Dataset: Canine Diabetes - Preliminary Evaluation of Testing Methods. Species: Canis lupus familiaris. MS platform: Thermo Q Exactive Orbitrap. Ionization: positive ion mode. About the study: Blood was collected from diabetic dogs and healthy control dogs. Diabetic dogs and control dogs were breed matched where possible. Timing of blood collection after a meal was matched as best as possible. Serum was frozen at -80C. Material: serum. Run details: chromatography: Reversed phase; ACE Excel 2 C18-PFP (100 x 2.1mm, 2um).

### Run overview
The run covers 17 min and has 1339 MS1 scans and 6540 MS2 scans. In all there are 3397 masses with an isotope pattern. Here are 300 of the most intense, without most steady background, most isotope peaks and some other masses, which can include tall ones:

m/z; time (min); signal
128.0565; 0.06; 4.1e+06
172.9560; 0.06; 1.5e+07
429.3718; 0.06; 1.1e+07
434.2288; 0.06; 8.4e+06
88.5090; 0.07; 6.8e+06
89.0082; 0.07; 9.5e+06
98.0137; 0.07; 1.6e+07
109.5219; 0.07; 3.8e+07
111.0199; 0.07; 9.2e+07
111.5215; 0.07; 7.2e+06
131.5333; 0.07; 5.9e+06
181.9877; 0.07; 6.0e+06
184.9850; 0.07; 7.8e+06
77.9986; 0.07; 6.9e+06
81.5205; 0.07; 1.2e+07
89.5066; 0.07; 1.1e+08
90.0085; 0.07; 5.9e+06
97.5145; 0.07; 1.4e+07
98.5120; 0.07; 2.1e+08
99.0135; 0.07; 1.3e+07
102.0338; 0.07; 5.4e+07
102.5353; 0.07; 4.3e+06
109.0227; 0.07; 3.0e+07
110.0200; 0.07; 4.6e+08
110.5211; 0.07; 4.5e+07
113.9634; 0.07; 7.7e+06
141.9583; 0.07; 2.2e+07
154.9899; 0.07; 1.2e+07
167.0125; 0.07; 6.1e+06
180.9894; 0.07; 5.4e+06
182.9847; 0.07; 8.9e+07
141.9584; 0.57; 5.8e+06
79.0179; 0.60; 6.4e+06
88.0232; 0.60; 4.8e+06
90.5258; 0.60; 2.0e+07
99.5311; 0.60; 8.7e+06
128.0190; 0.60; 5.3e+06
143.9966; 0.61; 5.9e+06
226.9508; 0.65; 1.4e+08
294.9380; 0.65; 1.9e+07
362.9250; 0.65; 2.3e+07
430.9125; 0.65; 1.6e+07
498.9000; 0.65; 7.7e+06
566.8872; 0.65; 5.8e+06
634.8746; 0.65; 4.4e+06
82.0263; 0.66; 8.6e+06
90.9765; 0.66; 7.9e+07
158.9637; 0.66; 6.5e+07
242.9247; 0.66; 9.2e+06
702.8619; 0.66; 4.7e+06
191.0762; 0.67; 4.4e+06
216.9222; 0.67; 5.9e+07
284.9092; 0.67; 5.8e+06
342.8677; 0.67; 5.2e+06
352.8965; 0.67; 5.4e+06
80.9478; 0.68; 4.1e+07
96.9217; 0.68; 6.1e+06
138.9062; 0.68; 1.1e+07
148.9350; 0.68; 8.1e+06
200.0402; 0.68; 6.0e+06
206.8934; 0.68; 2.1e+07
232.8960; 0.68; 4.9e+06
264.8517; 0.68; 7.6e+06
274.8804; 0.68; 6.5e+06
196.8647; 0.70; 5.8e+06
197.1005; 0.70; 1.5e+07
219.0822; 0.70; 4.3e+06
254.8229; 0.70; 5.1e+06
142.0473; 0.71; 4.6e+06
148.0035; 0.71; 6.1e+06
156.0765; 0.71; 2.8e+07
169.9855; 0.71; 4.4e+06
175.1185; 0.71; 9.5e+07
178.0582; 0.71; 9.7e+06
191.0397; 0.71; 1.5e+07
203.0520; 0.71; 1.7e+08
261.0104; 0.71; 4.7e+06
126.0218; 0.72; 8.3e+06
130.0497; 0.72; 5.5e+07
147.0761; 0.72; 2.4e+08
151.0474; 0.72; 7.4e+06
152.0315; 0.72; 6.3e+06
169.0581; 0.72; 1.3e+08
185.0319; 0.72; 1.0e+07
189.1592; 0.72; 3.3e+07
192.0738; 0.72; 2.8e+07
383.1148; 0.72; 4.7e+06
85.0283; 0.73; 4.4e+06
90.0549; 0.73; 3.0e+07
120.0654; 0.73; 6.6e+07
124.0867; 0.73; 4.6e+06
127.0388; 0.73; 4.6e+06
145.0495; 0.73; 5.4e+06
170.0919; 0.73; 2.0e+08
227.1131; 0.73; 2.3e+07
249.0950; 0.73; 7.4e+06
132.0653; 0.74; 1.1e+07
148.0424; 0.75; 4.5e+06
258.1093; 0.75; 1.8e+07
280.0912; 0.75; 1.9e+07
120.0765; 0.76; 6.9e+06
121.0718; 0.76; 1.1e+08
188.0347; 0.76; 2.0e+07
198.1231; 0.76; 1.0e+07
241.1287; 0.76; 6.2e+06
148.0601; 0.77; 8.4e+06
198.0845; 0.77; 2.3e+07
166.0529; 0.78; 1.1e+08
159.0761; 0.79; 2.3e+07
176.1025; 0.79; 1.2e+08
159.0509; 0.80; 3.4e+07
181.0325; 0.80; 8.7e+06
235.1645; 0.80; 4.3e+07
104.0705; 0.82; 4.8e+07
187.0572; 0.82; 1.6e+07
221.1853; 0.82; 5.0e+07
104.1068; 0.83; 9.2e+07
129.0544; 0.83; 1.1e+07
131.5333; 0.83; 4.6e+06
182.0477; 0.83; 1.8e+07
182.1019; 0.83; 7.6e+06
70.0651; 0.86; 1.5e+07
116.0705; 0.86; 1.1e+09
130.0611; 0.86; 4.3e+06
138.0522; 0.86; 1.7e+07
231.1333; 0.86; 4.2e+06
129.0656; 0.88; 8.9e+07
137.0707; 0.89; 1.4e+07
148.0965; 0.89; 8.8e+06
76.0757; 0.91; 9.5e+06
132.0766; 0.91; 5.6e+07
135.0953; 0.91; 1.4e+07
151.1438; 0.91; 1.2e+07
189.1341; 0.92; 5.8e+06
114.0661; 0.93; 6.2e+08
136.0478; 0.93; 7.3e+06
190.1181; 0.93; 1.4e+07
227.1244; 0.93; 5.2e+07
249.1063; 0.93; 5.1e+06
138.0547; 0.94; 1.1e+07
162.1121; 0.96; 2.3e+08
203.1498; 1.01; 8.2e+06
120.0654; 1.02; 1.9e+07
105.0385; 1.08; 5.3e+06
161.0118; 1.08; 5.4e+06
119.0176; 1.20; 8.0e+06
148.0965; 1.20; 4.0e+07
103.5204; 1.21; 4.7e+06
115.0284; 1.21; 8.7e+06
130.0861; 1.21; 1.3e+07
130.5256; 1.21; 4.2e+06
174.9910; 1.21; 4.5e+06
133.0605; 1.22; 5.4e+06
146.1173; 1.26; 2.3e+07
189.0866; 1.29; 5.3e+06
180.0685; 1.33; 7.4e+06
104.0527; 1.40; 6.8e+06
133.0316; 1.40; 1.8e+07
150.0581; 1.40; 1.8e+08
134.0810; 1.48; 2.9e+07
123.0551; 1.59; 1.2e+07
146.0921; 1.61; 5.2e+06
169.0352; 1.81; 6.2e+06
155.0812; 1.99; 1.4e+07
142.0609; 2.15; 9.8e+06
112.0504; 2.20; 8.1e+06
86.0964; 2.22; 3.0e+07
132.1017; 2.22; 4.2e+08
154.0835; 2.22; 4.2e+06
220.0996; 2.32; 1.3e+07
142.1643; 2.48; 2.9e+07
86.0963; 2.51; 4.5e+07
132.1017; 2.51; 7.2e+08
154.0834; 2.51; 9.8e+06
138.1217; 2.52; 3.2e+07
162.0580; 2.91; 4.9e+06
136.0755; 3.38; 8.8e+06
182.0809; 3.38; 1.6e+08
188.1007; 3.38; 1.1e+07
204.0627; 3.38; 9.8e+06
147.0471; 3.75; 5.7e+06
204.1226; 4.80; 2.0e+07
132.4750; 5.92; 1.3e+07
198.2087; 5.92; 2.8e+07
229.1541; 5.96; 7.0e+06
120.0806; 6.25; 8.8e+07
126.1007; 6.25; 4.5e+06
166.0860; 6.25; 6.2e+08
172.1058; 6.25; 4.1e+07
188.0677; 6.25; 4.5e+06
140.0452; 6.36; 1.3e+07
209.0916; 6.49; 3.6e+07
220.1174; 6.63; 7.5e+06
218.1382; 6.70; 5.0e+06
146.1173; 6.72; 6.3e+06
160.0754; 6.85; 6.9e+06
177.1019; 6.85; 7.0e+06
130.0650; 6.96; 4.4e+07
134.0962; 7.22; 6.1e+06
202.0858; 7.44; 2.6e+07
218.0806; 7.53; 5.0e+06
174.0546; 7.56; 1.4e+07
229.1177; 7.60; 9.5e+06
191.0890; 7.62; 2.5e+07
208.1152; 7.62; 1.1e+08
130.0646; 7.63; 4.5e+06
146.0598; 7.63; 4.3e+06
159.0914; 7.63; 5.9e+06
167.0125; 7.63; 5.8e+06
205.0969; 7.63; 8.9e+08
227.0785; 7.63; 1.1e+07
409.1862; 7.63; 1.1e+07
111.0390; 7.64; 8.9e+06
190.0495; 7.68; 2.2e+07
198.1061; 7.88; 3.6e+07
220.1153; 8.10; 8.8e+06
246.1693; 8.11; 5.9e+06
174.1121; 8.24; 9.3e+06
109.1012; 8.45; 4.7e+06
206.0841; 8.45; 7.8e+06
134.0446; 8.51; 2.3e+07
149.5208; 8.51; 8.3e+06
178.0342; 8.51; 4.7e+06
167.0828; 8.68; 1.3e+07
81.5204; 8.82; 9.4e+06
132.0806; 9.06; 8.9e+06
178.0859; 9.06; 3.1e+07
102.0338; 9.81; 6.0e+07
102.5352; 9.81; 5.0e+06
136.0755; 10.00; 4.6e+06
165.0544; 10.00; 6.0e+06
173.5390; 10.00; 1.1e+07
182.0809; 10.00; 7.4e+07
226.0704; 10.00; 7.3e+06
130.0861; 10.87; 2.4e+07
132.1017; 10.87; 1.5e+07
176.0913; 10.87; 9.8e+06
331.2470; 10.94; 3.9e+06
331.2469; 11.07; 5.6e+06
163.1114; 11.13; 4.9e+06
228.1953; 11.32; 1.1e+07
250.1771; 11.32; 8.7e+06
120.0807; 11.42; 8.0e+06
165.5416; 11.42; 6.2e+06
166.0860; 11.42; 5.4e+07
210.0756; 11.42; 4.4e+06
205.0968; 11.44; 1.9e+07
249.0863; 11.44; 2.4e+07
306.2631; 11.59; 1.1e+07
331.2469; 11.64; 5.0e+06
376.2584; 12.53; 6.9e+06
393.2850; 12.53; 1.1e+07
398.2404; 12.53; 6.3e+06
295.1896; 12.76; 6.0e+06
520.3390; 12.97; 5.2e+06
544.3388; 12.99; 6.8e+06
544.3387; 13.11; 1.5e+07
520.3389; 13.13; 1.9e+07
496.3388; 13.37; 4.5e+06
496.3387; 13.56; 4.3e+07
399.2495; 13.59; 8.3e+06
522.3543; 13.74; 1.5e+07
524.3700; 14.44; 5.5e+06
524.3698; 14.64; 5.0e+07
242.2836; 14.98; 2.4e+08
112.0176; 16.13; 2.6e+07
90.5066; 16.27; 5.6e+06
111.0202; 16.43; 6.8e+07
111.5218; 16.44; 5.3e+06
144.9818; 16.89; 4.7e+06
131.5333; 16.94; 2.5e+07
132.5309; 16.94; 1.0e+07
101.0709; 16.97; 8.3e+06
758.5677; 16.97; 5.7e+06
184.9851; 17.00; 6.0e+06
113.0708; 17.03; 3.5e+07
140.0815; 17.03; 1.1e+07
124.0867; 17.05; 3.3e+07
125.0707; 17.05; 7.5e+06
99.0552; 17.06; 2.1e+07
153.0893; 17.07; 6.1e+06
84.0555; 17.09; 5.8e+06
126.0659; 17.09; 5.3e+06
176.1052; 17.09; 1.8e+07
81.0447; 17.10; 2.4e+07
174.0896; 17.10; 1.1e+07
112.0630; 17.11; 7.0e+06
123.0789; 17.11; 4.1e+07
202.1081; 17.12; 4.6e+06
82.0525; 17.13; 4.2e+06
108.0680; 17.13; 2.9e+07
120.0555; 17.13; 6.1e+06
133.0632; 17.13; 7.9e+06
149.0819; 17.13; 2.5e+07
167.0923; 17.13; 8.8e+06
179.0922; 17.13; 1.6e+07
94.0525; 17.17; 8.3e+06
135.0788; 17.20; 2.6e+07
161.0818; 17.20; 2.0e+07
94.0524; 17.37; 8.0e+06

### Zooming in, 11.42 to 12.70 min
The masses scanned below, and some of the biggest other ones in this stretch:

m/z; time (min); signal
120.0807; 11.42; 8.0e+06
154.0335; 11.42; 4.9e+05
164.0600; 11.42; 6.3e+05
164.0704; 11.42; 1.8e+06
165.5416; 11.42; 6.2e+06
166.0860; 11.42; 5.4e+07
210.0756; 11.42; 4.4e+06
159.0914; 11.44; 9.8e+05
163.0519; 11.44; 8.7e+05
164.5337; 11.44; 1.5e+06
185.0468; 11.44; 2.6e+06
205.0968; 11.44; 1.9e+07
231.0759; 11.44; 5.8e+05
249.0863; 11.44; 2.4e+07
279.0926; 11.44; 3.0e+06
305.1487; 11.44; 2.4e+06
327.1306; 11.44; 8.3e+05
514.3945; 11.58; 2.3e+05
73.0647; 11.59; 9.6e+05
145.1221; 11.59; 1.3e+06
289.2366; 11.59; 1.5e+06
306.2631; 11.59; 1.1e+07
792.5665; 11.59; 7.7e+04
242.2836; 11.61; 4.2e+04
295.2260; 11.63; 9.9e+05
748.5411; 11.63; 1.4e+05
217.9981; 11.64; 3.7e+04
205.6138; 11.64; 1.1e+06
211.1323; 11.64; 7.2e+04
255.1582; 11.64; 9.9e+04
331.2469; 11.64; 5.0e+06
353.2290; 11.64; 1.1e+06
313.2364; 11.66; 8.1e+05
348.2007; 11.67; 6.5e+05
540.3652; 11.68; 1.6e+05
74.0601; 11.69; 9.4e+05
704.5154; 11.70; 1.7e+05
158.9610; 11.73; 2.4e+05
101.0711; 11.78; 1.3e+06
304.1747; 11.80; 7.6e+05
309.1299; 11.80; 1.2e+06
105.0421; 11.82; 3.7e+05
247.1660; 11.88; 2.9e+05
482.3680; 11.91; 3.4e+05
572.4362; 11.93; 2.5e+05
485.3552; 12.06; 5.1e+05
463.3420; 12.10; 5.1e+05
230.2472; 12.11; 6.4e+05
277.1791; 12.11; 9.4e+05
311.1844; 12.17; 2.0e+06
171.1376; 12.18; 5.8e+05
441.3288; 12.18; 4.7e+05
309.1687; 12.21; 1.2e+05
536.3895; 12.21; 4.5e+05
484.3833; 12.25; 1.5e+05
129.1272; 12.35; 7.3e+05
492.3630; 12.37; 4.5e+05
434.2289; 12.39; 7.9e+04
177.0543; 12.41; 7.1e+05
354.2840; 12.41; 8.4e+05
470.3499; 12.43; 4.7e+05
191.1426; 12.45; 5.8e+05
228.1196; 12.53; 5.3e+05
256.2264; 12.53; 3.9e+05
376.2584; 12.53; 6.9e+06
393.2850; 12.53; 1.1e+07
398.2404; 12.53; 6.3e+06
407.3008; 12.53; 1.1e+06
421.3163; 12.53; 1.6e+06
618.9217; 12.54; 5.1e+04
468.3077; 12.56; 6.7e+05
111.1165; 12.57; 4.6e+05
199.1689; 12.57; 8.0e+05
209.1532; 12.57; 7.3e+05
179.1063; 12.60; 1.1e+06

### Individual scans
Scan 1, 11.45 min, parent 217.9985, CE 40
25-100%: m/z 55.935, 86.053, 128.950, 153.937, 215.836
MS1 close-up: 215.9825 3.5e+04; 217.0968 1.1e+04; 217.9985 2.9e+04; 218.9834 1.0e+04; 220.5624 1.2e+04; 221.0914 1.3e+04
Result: Likely inorganic or metal-containing ion.

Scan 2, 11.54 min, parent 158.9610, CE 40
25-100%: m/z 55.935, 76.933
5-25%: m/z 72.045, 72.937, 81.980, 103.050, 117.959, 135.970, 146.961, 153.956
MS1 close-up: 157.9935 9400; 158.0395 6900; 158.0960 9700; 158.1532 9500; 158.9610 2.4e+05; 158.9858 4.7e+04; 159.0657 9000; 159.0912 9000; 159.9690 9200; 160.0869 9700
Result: Likely inorganic or metal-containing ion.

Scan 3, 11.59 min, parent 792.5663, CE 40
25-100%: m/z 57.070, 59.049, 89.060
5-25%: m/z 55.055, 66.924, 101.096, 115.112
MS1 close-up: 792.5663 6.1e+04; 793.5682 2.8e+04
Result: Unknown.

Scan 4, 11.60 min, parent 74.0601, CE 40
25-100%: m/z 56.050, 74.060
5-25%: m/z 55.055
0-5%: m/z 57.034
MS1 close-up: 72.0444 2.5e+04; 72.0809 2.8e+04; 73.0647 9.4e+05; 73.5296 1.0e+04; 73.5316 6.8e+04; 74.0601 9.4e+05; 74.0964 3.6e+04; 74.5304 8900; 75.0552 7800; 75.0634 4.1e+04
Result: Likely formula C3H7NO ([M+H]+, ion C3H8NO+).
Peak formulas, by exact mass:
- 74.060 = C3H8NO+ (precursor)
- 57.034 = C3H5O+ loss of NH3
- 56.050 = C3H6N+ loss of H2O
Possible structures for C3H7NO [M+H]+ (probability):
- Aminoacetone, CC(=O)CN 0.24
- Acetone oxime, CC(C)=NO 0.06
- N-Methylacetamide, CNC(C)=O 0.03
- 3-Aminopropanal, NCCC=O 0.03
- something else 0.64

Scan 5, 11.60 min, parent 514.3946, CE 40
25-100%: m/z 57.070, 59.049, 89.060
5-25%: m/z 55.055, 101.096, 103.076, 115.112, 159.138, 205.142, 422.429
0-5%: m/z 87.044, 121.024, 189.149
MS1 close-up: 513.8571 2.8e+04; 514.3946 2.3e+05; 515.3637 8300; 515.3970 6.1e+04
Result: Best ion formula, uncertain: C25H56NO9+.
Peak formulas, by exact mass:
- 189.149 = C10H21O3+
- 159.138 = C9H19O2+
- 115.112 = C7H15O+
- 103.076 = C5H11O2+
- 101.096 = C6H13O+
- 89.060 = C4H9O2+
- 87.044 = C4H7O2+
- 59.049 = C3H7O+
- 57.070 = C4H9+
- 55.055 = C4H7+

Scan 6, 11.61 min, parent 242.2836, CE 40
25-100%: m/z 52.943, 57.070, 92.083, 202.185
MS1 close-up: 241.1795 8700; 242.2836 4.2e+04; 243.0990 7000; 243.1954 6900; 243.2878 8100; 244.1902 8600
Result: Ion formula C16H36N+; adduct and structure open. Some main peaks are unassigned, so the spectrum may be mixed.

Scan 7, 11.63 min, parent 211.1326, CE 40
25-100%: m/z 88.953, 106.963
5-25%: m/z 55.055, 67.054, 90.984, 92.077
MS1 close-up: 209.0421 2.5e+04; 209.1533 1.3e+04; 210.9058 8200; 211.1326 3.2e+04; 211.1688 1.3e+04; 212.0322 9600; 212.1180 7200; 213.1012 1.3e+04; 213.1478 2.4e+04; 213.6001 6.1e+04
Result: Best ion formula, uncertain: C12H19O3+. This scan alone may not settle the call. Some main peaks are unassigned, so the spectrum may be mixed.

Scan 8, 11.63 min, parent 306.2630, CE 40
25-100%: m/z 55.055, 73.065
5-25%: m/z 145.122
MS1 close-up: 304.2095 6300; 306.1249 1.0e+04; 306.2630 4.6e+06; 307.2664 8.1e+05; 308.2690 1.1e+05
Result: Best ion formula, uncertain: C16H36NO4+.
Peak formulas, by exact mass:
- 145.122 = C8H17O2+
- 73.065 = C4H9O+
- 55.055 = C4H7+
Possible structures for C16H32O4 [M+NH4]+ (probability):
- 1,6,11,16-tetraoxacycloicosane, C1CCOCCCCOCCCCOCCCCOC1 0.18
- something else 0.82

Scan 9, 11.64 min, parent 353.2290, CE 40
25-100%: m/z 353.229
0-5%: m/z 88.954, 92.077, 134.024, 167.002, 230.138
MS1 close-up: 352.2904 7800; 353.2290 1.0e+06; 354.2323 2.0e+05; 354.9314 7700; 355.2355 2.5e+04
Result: Ion formula C18H34NaO5+; adduct and structure open. Another ion of the same compound would help confirm this.

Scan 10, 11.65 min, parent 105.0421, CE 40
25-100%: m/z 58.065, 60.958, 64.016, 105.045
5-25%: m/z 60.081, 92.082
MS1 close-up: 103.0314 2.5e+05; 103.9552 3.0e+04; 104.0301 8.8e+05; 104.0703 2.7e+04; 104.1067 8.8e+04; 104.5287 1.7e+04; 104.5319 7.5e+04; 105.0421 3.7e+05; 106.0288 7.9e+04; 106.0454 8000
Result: Unassigned.

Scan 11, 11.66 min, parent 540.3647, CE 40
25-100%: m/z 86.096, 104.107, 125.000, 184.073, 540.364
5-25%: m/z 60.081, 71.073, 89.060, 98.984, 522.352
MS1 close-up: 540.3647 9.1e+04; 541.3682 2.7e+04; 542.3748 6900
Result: Likely formula C26H54NO8P ([M+H]+, ion C26H55NO8P+). Class: Glycerophospholipids.
Peak formulas, by exact mass:
- 540.364 = C26H55NO8P+ (precursor)
- 184.073 = C5H15NO4P+
- 125.000 = C2H6O4P+
- 104.107 = C5H14NO+
- 98.984 = H4O4P+
- 89.060 = C4H9O2+
- 86.096 = C5H12N+
- 60.081 = C3H10N+

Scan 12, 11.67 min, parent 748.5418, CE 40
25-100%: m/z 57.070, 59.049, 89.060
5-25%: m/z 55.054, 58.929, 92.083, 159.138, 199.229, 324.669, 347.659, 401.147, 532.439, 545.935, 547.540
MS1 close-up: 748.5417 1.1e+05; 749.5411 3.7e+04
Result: Unknown.

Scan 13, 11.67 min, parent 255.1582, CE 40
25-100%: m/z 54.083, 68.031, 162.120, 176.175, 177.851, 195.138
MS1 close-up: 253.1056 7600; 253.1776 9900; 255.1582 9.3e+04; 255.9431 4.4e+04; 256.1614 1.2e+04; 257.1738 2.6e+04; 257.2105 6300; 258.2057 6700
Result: Best ion formula, uncertain: C14H23O4+. This scan alone may not settle the call. Some main peaks are unassigned, so the spectrum may be mixed.

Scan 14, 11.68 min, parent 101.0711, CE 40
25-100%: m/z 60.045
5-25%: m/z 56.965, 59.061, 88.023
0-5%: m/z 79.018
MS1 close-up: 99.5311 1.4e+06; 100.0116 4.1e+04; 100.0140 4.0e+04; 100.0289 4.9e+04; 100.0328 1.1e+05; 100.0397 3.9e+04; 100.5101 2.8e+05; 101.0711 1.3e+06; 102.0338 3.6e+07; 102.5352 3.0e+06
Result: Best ion formula, uncertain: C4H9N2O+.
Peak formulas, by exact mass:
- 60.045 = C2H6NO+ loss of C2H3N
- 59.061 = C2H7N2+ loss of C2H2O

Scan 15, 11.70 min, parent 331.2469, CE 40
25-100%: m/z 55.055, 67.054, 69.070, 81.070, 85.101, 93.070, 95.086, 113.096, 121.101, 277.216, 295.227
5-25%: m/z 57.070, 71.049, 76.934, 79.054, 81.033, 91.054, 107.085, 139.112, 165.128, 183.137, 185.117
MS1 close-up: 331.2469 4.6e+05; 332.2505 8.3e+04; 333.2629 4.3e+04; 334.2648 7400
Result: Likely formula C18H34O5 ([M+H]+, ion C18H35O5+).
Peak formulas, by exact mass:
- 295.227 = C18H31O3+ loss of 2 H2O
- 277.216 = C18H29O2+ loss of 3 H2O
- 185.117 = C10H17O3+
- 165.128 = C11H17O+
- 139.112 = C9H15O+
- 121.101 = C9H13+
- 113.096 = C7H13O+
- 107.085 = C8H11+
- 95.086 = C7H11+
- 93.070 = C7H9+
- 91.054 = C7H7+
- 85.101 = C6H13+
- 81.070 = C6H9+
- 81.033 = C5H5O+
- 79.054 = C6H7+
- 71.049 = C4H7O+
- 69.070 = C5H9+
- 67.054 = C5H7+
- 57.070 = C4H9+
- 55.055 = C4H7+

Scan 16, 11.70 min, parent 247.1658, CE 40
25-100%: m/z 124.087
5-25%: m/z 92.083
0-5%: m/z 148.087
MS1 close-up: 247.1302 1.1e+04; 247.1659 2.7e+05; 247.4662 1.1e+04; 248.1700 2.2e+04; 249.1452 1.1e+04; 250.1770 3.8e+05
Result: Best ion formula, uncertain: C12H19N6+.
Peak formulas, by exact mass:
- 148.087 = C8H10N3+ loss of C4H9N3
- 124.087 = C6H10N3+

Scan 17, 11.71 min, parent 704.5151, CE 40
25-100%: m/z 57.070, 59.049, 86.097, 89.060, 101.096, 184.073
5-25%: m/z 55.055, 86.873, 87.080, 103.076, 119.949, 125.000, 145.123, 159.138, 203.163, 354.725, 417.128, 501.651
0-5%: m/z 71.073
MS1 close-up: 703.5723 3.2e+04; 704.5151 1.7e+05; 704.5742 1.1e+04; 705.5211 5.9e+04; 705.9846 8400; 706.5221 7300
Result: Not annotated.

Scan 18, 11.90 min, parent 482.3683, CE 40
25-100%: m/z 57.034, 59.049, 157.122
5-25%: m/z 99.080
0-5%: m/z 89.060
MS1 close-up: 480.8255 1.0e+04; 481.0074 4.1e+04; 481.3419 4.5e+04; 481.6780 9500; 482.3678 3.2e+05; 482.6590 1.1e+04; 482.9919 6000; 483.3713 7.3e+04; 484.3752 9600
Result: Likely formula C24H48O8 ([M+NH4]+, ion C24H52NO8+). Class: Organooxygen compounds.
Peak formulas, by exact mass:
- 157.122 = C9H17O2+
- 99.080 = C6H11O+
- 89.060 = C4H9O2+
- 59.049 = C3H7O+
- 57.034 = C3H5O+
Possible structures for C24H48O8 [M+NH4]+ (probability):
- C=CCOCC(C)OCC(C)OCC(C)OCC(C)OCC(C)OCC(C)OCC(C)O (in silico) 0.22
- something else 0.78

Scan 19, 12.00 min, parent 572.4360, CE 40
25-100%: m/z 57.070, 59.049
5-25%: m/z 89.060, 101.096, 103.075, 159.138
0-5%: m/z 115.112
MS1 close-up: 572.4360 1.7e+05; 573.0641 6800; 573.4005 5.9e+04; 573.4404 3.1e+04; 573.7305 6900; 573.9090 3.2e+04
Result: Likely formula C28H58O10 ([M+NH4]+, ion C28H62NO10+). Class: Organooxygen compounds.
Peak formulas, by exact mass:
- 159.138 = C9H19O2+
- 115.112 = C7H15O+
- 103.075 = C5H11O2+
- 101.096 = C6H13O+
- 89.060 = C4H9O2+
- 59.049 = C3H7O+
- 57.070 = C4H9+

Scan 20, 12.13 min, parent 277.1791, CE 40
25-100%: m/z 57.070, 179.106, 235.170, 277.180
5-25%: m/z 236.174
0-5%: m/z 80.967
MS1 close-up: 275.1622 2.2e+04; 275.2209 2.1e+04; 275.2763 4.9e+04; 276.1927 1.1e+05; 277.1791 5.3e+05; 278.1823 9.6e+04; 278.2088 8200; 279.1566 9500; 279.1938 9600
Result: Ion formula C17H25O3+; adduct and structure open.
Peak formulas, by exact mass:
- 277.180 = C17H25O3+ (precursor)
- 235.170 = C15H23O2+ loss of C2H2O
- 179.106 = C11H15O2+ loss of C6H10O
- 57.070 = C4H9+

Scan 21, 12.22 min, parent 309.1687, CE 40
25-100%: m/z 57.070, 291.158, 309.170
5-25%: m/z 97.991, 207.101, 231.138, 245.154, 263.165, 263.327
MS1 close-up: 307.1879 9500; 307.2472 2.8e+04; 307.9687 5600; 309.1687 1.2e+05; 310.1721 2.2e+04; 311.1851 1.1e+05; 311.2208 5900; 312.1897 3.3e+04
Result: Ion formula C17H25O5+; adduct and structure open.
Peak formulas, by exact mass:
- 309.170 = C17H25O5+ (precursor)
- 291.158 = C17H23O4+ loss of H2O
- 263.165 = C16H23O3+ loss of CH2O2
- 245.154 = C16H21O2+ loss of CH2O2 + H2O
- 231.138 = C15H19O2+ loss of C2H6O3
- 207.101 = C12H15O3+
- 57.070 = C4H9+
Possible structures for C17H24O5 [M+H]+ (probability):
- Cytosporin A, CCCCCC1=C(C=O)C2OC(C)(C)C(O)CC23OC3C1=O 0.15
- CC(=O)C1(O)C(O)=C(C(=O)CC(C)C)C(=O)C1CC=C(C)C 0.03
- something else 0.82

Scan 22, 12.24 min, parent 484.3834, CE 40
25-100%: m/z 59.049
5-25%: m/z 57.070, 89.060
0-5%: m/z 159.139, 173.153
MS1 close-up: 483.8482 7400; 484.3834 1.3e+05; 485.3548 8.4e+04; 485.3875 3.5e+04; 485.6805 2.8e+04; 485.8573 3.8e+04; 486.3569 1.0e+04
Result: No confident match or formula.

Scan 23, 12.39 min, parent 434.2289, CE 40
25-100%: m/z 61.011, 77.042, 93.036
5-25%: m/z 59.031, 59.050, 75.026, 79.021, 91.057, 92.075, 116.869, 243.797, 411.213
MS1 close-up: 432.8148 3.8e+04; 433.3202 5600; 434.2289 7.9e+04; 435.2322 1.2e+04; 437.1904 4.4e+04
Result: Ranked ion formulas (unconfirmed): C23H36N3OS2+ 0.12.

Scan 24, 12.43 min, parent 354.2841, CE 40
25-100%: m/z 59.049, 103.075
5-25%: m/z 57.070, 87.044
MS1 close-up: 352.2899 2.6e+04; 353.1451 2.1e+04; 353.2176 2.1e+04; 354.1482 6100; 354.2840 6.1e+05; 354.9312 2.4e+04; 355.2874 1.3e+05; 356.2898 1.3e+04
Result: Likely formula C17H36O6 ([M+NH4]+, ion C17H40NO6+).
Peak formulas, by exact mass:
- 103.075 = C5H11O2+
- 87.044 = C4H7O2+
- 59.049 = C3H7O+
- 57.070 = C4H9+
Possible structures for C17H36O6 [M+NH4]+ (probability):
- CCCCOCCOCCOCOCCOCCOCCCC 0.42
- something else 0.58

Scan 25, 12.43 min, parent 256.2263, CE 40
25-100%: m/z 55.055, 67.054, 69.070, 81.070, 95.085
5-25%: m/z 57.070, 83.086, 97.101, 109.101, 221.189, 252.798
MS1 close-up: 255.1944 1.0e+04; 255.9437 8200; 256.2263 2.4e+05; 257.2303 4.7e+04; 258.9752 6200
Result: Ion formula C15H30NO2+; adduct and structure open. This scan alone may not settle the call.
Peak formulas, by exact mass:
- 109.101 = C8H13+
- 97.101 = C7H13+
- 95.085 = C7H11+
- 83.086 = C6H11+
- 81.070 = C6H9+
- 69.070 = C5H9+
- 67.054 = C5H7+
- 57.070 = C4H9+
- 55.055 = C4H7+

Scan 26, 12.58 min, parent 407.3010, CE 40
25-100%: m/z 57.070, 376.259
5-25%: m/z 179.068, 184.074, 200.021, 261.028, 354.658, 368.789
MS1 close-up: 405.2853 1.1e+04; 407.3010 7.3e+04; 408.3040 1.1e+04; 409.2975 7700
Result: Precursor loses CH5N to 376.259. Ranked ion formulas (unconfirmed): C22H39N4O3+ 0.20.

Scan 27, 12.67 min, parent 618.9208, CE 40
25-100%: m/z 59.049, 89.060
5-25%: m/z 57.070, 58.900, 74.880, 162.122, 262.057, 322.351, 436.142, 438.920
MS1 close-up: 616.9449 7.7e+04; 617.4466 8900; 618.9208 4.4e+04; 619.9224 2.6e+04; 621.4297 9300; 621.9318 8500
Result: No confident match or formula.

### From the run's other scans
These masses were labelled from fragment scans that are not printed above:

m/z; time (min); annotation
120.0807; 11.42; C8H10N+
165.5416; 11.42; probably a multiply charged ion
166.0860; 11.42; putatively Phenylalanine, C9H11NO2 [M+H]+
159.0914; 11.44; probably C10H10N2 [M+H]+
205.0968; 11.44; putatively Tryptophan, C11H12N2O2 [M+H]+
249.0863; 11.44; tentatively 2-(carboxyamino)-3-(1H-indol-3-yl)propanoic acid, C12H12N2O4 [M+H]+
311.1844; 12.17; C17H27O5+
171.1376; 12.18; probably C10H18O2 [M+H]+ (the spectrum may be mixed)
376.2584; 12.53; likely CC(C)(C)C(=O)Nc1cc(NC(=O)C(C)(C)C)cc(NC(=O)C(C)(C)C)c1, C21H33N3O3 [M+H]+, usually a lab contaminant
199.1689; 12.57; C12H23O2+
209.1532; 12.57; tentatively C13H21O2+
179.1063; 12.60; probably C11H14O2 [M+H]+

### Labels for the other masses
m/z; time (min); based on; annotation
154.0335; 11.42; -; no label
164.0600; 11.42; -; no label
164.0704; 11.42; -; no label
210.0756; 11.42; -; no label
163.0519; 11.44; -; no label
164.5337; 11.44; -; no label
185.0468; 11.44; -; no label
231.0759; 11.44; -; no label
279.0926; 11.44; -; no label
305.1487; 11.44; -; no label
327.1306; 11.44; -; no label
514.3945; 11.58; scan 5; tentatively C25H56NO9+
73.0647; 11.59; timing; probably an in-source fragment of the molecule that gives 306.2631 (tentatively C16H36NO4+)
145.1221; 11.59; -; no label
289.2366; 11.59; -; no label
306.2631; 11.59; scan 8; tentatively C16H36NO4+
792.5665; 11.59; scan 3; no label
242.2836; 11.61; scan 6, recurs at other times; probably C16H36N+ (the spectrum may be mixed) (perhaps background, or a peak's tail)
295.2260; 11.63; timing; probably [M+H-2H2O]+ of the molecule that gives 331.2469 (C18H34O5)
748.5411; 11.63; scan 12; no label
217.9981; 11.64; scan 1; probably an inorganic or metal-containing ion
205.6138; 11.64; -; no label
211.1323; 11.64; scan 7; tentatively C12H19O3+ (the spectrum may be mixed)
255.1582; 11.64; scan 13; tentatively C14H23O4+ (the spectrum may be mixed)
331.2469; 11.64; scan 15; probably C18H34O5 [M+H]+
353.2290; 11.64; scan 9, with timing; probably [M+Na]+ of the molecule that gives 331.2469 (C18H34O5)
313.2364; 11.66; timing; probably [M+H-H2O]+ of the molecule that gives 331.2469 (C18H34O5)
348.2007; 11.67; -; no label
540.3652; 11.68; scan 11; probably C26H54NO8P [M+H]+
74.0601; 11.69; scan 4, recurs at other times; probably C3H7NO [M+H]+ (perhaps background, or a peak's tail)
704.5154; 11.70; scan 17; no label
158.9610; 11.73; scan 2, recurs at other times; probably an inorganic or metal-containing ion (perhaps background, or a peak's tail)
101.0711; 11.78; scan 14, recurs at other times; tentatively C4H9N2O+ (perhaps background, or a peak's tail)
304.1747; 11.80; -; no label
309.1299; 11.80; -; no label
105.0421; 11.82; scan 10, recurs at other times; no label (perhaps background, or a peak's tail)
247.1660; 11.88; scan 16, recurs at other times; tentatively C12H19N6+ (perhaps background, or a peak's tail)
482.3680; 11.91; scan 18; probably C24H48O8 [M+NH4]+
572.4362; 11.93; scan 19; probably C28H58O10 [M+NH4]+
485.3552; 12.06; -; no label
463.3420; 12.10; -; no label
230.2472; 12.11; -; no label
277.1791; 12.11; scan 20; C17H25O3+
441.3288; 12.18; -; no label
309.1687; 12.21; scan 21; C17H25O5+
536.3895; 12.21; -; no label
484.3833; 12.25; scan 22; no label
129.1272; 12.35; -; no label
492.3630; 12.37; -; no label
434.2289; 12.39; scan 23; no label
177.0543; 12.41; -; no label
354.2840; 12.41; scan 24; probably C17H36O6 [M+NH4]+
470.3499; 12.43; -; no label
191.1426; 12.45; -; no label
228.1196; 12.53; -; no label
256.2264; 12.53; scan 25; probably C15H30NO2+
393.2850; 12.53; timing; probably [M+NH4]+ of the molecule that gives 376.2584 (C21H33N3O3), usually a lab contaminant
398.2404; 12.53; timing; probably [M+Na]+ of the molecule that gives 376.2584 (C21H33N3O3), usually a lab contaminant
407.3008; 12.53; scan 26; no label
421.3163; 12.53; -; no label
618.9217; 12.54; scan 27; no label
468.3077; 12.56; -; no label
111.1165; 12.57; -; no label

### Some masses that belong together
- At 11.64 min, 4 masses probably come from one molecule, C18H34O5: 331.2469 [M+H]+, 353.2290 [M+Na]+, 313.2364 [M+H-H2O]+ and 295.2260 [M+H-2H2O]+.
- At 12.53 min, 3 masses probably come from one molecule, likely CC(C)(C)C(=O)Nc1cc(NC(=O)C(C)(C)C)cc(NC(=O)C(C)(C)C)c1 (C21H33N3O3), usually a lab contaminant: 376.2584 [M+H]+, 398.2404 [M+Na]+ and 393.2850 [M+NH4]+.